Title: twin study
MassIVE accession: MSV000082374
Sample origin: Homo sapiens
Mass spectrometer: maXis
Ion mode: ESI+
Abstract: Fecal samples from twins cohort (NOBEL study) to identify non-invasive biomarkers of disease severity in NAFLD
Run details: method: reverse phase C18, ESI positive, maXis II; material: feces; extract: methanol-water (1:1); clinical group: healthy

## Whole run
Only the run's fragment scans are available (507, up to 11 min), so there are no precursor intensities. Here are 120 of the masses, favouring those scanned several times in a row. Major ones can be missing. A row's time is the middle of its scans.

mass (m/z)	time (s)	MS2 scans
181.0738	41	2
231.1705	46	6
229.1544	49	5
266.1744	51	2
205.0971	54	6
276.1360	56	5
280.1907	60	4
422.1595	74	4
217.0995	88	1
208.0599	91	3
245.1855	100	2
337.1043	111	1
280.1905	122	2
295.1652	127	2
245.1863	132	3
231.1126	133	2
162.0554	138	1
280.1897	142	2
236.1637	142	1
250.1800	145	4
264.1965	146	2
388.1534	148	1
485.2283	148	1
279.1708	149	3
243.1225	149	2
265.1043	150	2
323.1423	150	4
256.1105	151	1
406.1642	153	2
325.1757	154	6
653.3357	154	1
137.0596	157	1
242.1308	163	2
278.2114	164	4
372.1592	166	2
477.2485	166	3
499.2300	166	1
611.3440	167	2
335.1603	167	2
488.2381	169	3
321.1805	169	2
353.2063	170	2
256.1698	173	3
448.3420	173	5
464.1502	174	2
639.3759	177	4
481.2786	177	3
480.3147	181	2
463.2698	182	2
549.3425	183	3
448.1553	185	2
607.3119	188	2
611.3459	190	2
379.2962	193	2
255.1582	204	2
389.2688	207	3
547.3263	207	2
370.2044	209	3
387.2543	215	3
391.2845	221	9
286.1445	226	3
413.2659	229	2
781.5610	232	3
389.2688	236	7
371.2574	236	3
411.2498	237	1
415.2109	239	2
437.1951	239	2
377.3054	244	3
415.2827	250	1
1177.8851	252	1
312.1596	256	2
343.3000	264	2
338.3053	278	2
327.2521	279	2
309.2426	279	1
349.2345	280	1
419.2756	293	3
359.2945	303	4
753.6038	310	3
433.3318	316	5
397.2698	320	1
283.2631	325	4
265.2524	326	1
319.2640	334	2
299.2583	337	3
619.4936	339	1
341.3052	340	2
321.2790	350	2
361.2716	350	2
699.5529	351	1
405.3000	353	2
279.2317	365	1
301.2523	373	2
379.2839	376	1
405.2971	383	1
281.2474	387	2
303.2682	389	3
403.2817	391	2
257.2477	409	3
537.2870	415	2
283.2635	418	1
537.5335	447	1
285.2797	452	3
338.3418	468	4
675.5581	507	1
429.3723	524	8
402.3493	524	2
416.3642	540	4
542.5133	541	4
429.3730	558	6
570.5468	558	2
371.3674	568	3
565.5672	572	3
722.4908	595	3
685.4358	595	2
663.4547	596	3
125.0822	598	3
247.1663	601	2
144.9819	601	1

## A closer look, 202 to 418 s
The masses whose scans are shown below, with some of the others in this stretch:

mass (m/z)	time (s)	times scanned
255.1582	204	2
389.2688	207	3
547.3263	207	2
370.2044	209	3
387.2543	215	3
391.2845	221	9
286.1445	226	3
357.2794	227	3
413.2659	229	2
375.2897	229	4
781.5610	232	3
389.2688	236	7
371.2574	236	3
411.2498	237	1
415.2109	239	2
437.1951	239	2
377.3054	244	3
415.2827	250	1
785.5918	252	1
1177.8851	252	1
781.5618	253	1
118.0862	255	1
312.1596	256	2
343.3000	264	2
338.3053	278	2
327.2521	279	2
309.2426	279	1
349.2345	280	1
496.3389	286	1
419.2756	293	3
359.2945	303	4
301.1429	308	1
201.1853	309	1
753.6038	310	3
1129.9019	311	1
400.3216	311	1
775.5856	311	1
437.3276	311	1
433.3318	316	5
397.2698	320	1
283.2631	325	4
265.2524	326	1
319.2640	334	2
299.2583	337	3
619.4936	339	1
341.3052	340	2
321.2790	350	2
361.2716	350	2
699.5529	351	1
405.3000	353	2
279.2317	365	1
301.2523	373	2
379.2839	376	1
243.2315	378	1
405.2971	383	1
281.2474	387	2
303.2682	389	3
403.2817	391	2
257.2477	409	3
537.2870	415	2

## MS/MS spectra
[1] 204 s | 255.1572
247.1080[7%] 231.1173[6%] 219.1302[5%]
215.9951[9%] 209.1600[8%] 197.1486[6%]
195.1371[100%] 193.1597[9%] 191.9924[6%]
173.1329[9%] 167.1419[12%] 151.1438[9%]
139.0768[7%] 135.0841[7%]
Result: The ion is C12H24NaO4+. Estimated probability 0.94.
Assigned peaks: 195.1371 C12H19O2+; 167.1419 C11H19O+

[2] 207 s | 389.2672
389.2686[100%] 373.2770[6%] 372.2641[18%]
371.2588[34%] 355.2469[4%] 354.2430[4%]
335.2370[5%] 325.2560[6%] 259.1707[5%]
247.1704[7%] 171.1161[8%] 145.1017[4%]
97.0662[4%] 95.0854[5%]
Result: Ion formula probably C24H37O4+. Estimated probability 0.84.
Possible structures for C24H36O4 [M+H]+ (probability): 7% 3,12-Diketocholanic acid, CC(CCC(=O)O)C1CCC2C3CCC4CC(=O)CCC4(C)C3CC(=O)C12C; 4% 3alpha-Hydroxy-12-oxo-5beta-chol-8-en-24-oic Acid, CC(CCC(=O)O)C1CCC2C3=C(CC(=O)C21C)C1(C)CCC(O)CC1CC3; 3% 3,7-Diketocholanic acid, CC(CCC(=O)O)C1CCC2C3C(=O)CC4CC(=O)CCC4(C)C3CCC12C; 86% other
Assigned peaks: 389.2686 C24H37O4+ (precursor); 372.2641 C24H36O3+•; 371.2588 C24H35O3+ (H2O lost); 335.2370 C24H31O+ (3 H2O lost); 171.1161 C13H15+; 145.1017 C11H13+; 95.0854 C7H11+

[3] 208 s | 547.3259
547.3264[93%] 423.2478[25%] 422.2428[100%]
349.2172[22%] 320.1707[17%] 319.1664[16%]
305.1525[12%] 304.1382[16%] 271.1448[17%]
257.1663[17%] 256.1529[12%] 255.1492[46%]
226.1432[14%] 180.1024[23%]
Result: Likely formula C32H42N4O4 ([M+H]+, ion C32H43N4O4+). This scan alone may not settle the call. Estimated probability 0.73.
Assigned peaks: 547.3264 C32H43N4O4+ (precursor); 422.2428 C25H32N3O3+; 349.2172 C24H29O2+; 320.1707 C17H24N2O4+•; 305.1525 C21H21O2+; 271.1448 C16H19N2O2+; 255.1492 C16H19N2O+; 226.1432 C12H20NO3+; 180.1024 C10H14NO2+

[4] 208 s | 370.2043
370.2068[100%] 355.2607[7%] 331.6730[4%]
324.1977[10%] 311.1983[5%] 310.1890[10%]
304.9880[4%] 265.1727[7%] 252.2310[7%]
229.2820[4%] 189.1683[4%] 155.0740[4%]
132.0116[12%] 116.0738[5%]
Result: Neutral losses: CH2O2 to 324.1977. No formula scored well. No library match.

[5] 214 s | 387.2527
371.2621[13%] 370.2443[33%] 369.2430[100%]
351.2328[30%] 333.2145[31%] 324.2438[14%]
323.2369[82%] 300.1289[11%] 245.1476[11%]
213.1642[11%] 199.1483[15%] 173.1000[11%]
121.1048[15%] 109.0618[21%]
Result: The ion is C24H35O4+. Estimated probability 0.99.
Assigned peaks: 369.2430 C24H33O3+ (H2O lost); 351.2328 C24H31O2+ (2 H2O lost); 324.2438 C23H32O+•; 323.2369 C23H31O+ (CH2O2 + H2O lost); 213.1642 C16H21+; 199.1483 C15H19+

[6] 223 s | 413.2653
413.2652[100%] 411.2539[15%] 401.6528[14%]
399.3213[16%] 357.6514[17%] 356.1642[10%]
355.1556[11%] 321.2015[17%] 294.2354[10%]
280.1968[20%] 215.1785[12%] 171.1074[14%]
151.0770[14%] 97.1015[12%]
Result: Ion formula probably C24H38NaO4+. This scan alone may not settle the call.

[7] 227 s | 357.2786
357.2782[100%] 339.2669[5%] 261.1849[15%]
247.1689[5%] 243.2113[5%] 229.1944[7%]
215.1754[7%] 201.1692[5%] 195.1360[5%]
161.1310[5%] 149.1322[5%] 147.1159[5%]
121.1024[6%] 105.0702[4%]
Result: The ion is C24H37O2+. Estimated probability 1.00.
Assigned peaks: 357.2782 C24H37O2+ (precursor); 339.2669 C24H35O+ (H2O lost); 261.1849 C17H25O2+ (C7H12 lost); 247.1689 C16H23O2+; 243.2113 C18H27+; 229.1944 C17H25+; 195.1360 C12H19O2+; 161.1310 C12H17+; 149.1322 C11H17+; 147.1159 C11H15+; 105.0702 C8H9+

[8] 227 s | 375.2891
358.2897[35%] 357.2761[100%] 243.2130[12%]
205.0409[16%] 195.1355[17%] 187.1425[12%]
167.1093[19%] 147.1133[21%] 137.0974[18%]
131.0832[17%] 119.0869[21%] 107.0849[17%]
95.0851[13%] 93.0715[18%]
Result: The ion is C24H39O3+.

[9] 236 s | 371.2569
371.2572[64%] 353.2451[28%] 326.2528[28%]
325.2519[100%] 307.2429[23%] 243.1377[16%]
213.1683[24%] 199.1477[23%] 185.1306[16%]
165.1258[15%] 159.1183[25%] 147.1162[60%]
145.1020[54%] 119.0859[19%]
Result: The ion is C24H35O3+. Estimated probability 1.00. Class: Steroids and steroid derivatives.
Possible structures (probability): 38% 3,12-Diketocholanic acid, CC(CCC(=O)O)C1CCC2C3CCC4CC(=O)CCC4(C)C3CC(=O)C12C as [M+H-H2O]+; 3% 3-alpha-7-beta-12-keto, CC(CCC(=O)O)C1CCC2C3C(O)CC4CC(O)CCC4(C)C3CC(=O)C12C as [M+H-2H2O]+; 59% other
Assigned peaks: 371.2572 C24H35O3+ (precursor); 353.2451 C24H33O2+ (H2O lost); 325.2519 C23H33O+ (CH2O2 lost); 307.2429 C23H31+ (CH2O2 + H2O lost); 243.1377 C16H19O2+; 199.1477 C15H19+; 185.1306 C14H17+; 165.1258 C11H17O+; 147.1162 C11H15+; 119.0859 C9H11+

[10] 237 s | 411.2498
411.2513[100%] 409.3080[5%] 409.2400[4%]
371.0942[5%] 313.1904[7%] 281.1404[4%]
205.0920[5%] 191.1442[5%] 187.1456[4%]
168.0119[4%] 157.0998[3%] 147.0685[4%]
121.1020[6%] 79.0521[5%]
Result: Ion formula probably C24H36NaO4+. This scan alone may not settle the call.

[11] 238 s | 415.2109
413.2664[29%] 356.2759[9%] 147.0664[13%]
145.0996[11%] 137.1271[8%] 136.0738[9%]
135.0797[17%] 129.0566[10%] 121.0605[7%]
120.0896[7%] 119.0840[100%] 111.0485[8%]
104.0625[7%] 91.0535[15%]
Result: The ion is C24H31O6+. Estimated probability 0.96.
Assigned peaks: 145.0996 C11H13+; 135.0797 C9H11O+; 119.0840 C9H11+; 91.0535 C7H7+

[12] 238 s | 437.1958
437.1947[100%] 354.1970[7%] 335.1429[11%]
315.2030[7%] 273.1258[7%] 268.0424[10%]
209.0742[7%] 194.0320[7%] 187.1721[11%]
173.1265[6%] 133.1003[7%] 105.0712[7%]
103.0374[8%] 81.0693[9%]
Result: Ion formula probably C24H30NaO6+. This scan alone may not settle the call.

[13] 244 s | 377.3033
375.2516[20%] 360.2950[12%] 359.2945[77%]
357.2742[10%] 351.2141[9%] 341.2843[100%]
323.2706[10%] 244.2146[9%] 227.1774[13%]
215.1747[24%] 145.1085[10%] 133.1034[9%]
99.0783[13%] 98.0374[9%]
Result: Ion formula probably C24H41O3+. Estimated probability 0.80.
Assigned peaks: 359.2945 C24H39O2+ (H2O lost); 341.2843 C24H37O+ (2 H2O lost); 323.2706 C24H35+ (3 H2O lost)

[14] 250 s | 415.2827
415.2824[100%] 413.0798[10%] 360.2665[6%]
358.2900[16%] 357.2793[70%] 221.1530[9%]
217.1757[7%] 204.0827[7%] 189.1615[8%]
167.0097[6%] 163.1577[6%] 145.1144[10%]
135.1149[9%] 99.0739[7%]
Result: Ion formula probably C24H40NaO4+. Estimated probability 0.66. Class: Steroids and steroid derivatives.
Possible structures for C24H40O4 [M+Na]+ (probability): 10% Deoxycholic acid, CC(CCC(=O)O)C1CCC2C3CCC4CC(O)CCC4(C)C3CC(O)C12C; 4% ChenoDeoxyCholic acid, CC(CCC(=O)O)C1CCC2C3C(O)CC4CC(O)CCC4(C)C3CCC12C; 86% other
Assigned peaks: 415.2824 C24H40NaO4+ (precursor); 357.2793 C24H37O2+; 221.1530 C14H21O2+

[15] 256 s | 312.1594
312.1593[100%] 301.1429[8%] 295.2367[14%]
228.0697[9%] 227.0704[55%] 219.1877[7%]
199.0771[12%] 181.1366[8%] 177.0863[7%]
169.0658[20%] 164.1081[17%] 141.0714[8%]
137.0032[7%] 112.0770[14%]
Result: Tentatively Piperettine, O=C(C=CC=CC=Cc1ccc2c(c1)OCO2)N1CCCCC1 (C19H21NO3, [M+H]+).

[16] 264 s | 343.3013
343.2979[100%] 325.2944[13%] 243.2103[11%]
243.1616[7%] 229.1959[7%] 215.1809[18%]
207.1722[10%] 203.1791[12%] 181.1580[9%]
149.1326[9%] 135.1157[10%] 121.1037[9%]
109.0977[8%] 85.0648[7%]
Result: Low-mass fragments fit 149.1326 C11H17+, 135.1157 C10H15+, 85.0648 C5H9O+. No formula scored well. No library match.

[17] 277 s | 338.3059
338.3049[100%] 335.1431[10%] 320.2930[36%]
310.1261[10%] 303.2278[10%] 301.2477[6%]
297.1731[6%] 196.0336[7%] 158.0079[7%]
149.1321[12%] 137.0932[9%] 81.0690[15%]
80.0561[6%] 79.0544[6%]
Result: The ion is C21H40NO2+.

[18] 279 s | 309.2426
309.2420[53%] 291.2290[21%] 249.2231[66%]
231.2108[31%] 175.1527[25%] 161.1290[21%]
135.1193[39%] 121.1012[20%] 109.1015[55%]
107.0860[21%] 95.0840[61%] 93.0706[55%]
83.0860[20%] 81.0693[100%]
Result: The ion is C19H33O3+. This scan alone may not settle the call.

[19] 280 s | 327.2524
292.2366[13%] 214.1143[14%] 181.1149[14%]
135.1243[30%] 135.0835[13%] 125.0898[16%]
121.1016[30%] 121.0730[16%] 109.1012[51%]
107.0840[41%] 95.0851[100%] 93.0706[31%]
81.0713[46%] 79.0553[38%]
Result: The ion is C19H35O4+. This scan alone may not settle the call.

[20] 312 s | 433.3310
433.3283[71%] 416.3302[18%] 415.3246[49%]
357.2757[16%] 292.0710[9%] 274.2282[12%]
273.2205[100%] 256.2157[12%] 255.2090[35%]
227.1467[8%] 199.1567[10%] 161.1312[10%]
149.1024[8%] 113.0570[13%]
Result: The ion is C27H45O4+. Estimated probability 0.97.
Possible structures for C27H44O4 [M+H]+ (probability): 21% CC1COC(C2(O)OC3CC4C5CCC6CC(O)CCC6(C)C5CCC4(C)C3C2C)C1; 7% CC1COC2(OC3CC4C5CCC6CC(O)CCC6(C)C5CCC4(C)C3C2C)C(O)C1; 6% CC1COC2(OC3CC4C5CCC6CC(O)CCC6(C)C5CCC4(C)C3C2C)C1CO; 6% Barbourgenin, CC1C2C(CC3C4CCC5CC(O)CCC5(C)C4CCC32C)OC12CCC(CO)CO2; 4% CC1C2C(CC3C4CCC5CC(O)CCC5(C)C4CCC32C)OC12CCC(C)(O)CO2; 56% other
Assigned peaks: 433.3283 C27H45O4+ (precursor); 357.2757 C24H37O2+ (C3H8O2 lost); 274.2282 C19H30O+•; 273.2205 C19H29O+; 255.2090 C19H27+; 161.1312 C12H17+

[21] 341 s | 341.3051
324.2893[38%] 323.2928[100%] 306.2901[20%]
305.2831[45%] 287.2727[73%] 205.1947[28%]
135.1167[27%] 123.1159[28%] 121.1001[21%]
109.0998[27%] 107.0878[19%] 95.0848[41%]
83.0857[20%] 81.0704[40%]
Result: The ion is C21H41O3+. Estimated probability 0.97.
Assigned peaks: 323.2928 C21H39O2+ (H2O lost); 305.2831 C21H37O+ (2 H2O lost); 287.2727 C21H35+ (3 H2O lost); 135.1167 C10H15+; 123.1159 C9H15+; 121.1001 C9H13+; 109.0998 C8H13+; 95.0848 C7H11+; 83.0857 C6H11+; 81.0704 C6H9+

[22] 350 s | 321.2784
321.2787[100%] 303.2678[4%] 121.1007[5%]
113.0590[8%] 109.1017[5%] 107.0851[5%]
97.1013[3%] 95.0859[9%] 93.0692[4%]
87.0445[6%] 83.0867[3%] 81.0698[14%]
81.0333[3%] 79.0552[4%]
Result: The ion is C21H37O2+. Estimated probability 1.00.
Assigned peaks: 321.2787 C21H37O2+ (precursor); 303.2678 C21H35O+ (H2O lost); 121.1007 C9H13+; 113.0590 C6H9O2+; 109.1017 C8H13+; 107.0851 C8H11+; 97.1013 C7H13+; 95.0859 C7H11+; 93.0692 C7H9+; 87.0445 C4H7O2+; 81.0698 C6H9+; 81.0333 C5H5O+

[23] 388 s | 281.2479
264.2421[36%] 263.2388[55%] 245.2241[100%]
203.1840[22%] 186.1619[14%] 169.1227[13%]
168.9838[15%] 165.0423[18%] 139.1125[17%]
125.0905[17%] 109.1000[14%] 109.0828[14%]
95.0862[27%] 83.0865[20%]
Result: The ion is C18H33O2+.

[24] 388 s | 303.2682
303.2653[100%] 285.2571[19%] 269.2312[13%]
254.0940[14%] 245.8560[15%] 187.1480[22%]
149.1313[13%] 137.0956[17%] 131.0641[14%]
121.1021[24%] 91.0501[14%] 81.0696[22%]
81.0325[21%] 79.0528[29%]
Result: Ion formula probably C21H35O+.

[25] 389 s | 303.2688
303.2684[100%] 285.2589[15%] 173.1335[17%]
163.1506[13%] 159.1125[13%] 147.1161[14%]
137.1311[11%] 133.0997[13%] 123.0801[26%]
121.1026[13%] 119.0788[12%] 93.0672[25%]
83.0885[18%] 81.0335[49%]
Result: Ion formula probably C21H35O+.

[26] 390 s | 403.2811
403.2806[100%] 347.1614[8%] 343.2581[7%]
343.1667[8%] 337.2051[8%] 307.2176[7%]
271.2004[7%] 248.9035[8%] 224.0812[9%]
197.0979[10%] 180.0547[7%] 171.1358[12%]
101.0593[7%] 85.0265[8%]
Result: Ion formula probably C23H40NaO4+. This scan alone may not settle the call.

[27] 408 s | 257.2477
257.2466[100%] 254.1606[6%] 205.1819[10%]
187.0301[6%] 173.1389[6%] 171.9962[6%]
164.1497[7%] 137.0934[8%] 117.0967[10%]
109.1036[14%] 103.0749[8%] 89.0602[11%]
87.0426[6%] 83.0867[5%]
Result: Ion formula probably C16H33O2+.

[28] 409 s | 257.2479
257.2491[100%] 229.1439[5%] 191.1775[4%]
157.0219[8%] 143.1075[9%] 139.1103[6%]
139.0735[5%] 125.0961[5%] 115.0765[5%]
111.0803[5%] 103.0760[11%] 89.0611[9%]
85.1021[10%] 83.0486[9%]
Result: Low-mass fragments fit 103.0760 C5H11O2+. No formula scored well. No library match.

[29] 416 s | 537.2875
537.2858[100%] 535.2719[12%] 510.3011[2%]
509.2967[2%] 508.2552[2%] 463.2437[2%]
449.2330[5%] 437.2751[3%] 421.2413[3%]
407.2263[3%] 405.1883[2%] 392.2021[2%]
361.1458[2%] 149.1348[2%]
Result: The ion is C33H37N4O3+. This scan alone may not settle the call.

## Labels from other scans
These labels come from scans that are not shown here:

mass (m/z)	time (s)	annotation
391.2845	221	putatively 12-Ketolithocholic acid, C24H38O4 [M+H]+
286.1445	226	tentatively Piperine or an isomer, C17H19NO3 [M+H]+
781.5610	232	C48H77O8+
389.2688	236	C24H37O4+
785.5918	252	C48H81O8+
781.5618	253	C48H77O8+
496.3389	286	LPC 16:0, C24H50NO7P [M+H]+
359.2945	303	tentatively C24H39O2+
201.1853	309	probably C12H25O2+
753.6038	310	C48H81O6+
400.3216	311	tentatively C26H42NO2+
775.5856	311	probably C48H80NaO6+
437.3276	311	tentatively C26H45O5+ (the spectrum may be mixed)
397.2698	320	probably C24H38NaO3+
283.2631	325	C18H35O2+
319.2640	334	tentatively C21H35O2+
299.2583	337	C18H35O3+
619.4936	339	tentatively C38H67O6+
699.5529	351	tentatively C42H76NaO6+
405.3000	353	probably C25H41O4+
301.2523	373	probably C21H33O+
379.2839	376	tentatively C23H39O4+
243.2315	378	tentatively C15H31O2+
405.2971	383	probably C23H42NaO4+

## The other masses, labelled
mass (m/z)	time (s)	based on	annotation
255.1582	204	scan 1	C12H24NaO4+
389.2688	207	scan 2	tentatively C24H37O4+
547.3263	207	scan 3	probably C32H42N4O4 [M+H]+
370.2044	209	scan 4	no label
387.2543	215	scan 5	C24H35O4+
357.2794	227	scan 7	C24H37O2+
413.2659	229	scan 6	tentatively C24H38NaO4+
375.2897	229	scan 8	probably C24H39O3+
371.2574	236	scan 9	C24H35O3+
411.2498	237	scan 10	tentatively C24H36NaO4+
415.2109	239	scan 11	C24H31O6+
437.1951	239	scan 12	tentatively C24H30NaO6+
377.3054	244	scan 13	tentatively C24H41O3+
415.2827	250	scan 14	tentatively C24H40NaO4+
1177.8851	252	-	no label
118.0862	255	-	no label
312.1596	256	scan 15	tentatively Piperettine, C19H21NO3 [M+H]+
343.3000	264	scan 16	no label
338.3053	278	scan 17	probably C21H40NO2+
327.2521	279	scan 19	probably C19H35O4+
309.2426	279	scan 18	probably C19H33O3+
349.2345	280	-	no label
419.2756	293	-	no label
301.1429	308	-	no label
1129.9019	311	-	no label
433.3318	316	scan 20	C27H45O4+
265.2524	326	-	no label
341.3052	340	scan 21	C21H41O3+
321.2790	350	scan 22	C21H37O2+
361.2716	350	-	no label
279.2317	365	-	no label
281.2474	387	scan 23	probably C18H33O2+
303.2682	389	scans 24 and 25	tentatively C21H35O+
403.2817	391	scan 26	tentatively C23H40NaO4+
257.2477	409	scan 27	tentatively C16H33O2+
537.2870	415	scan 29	probably C33H37N4O3+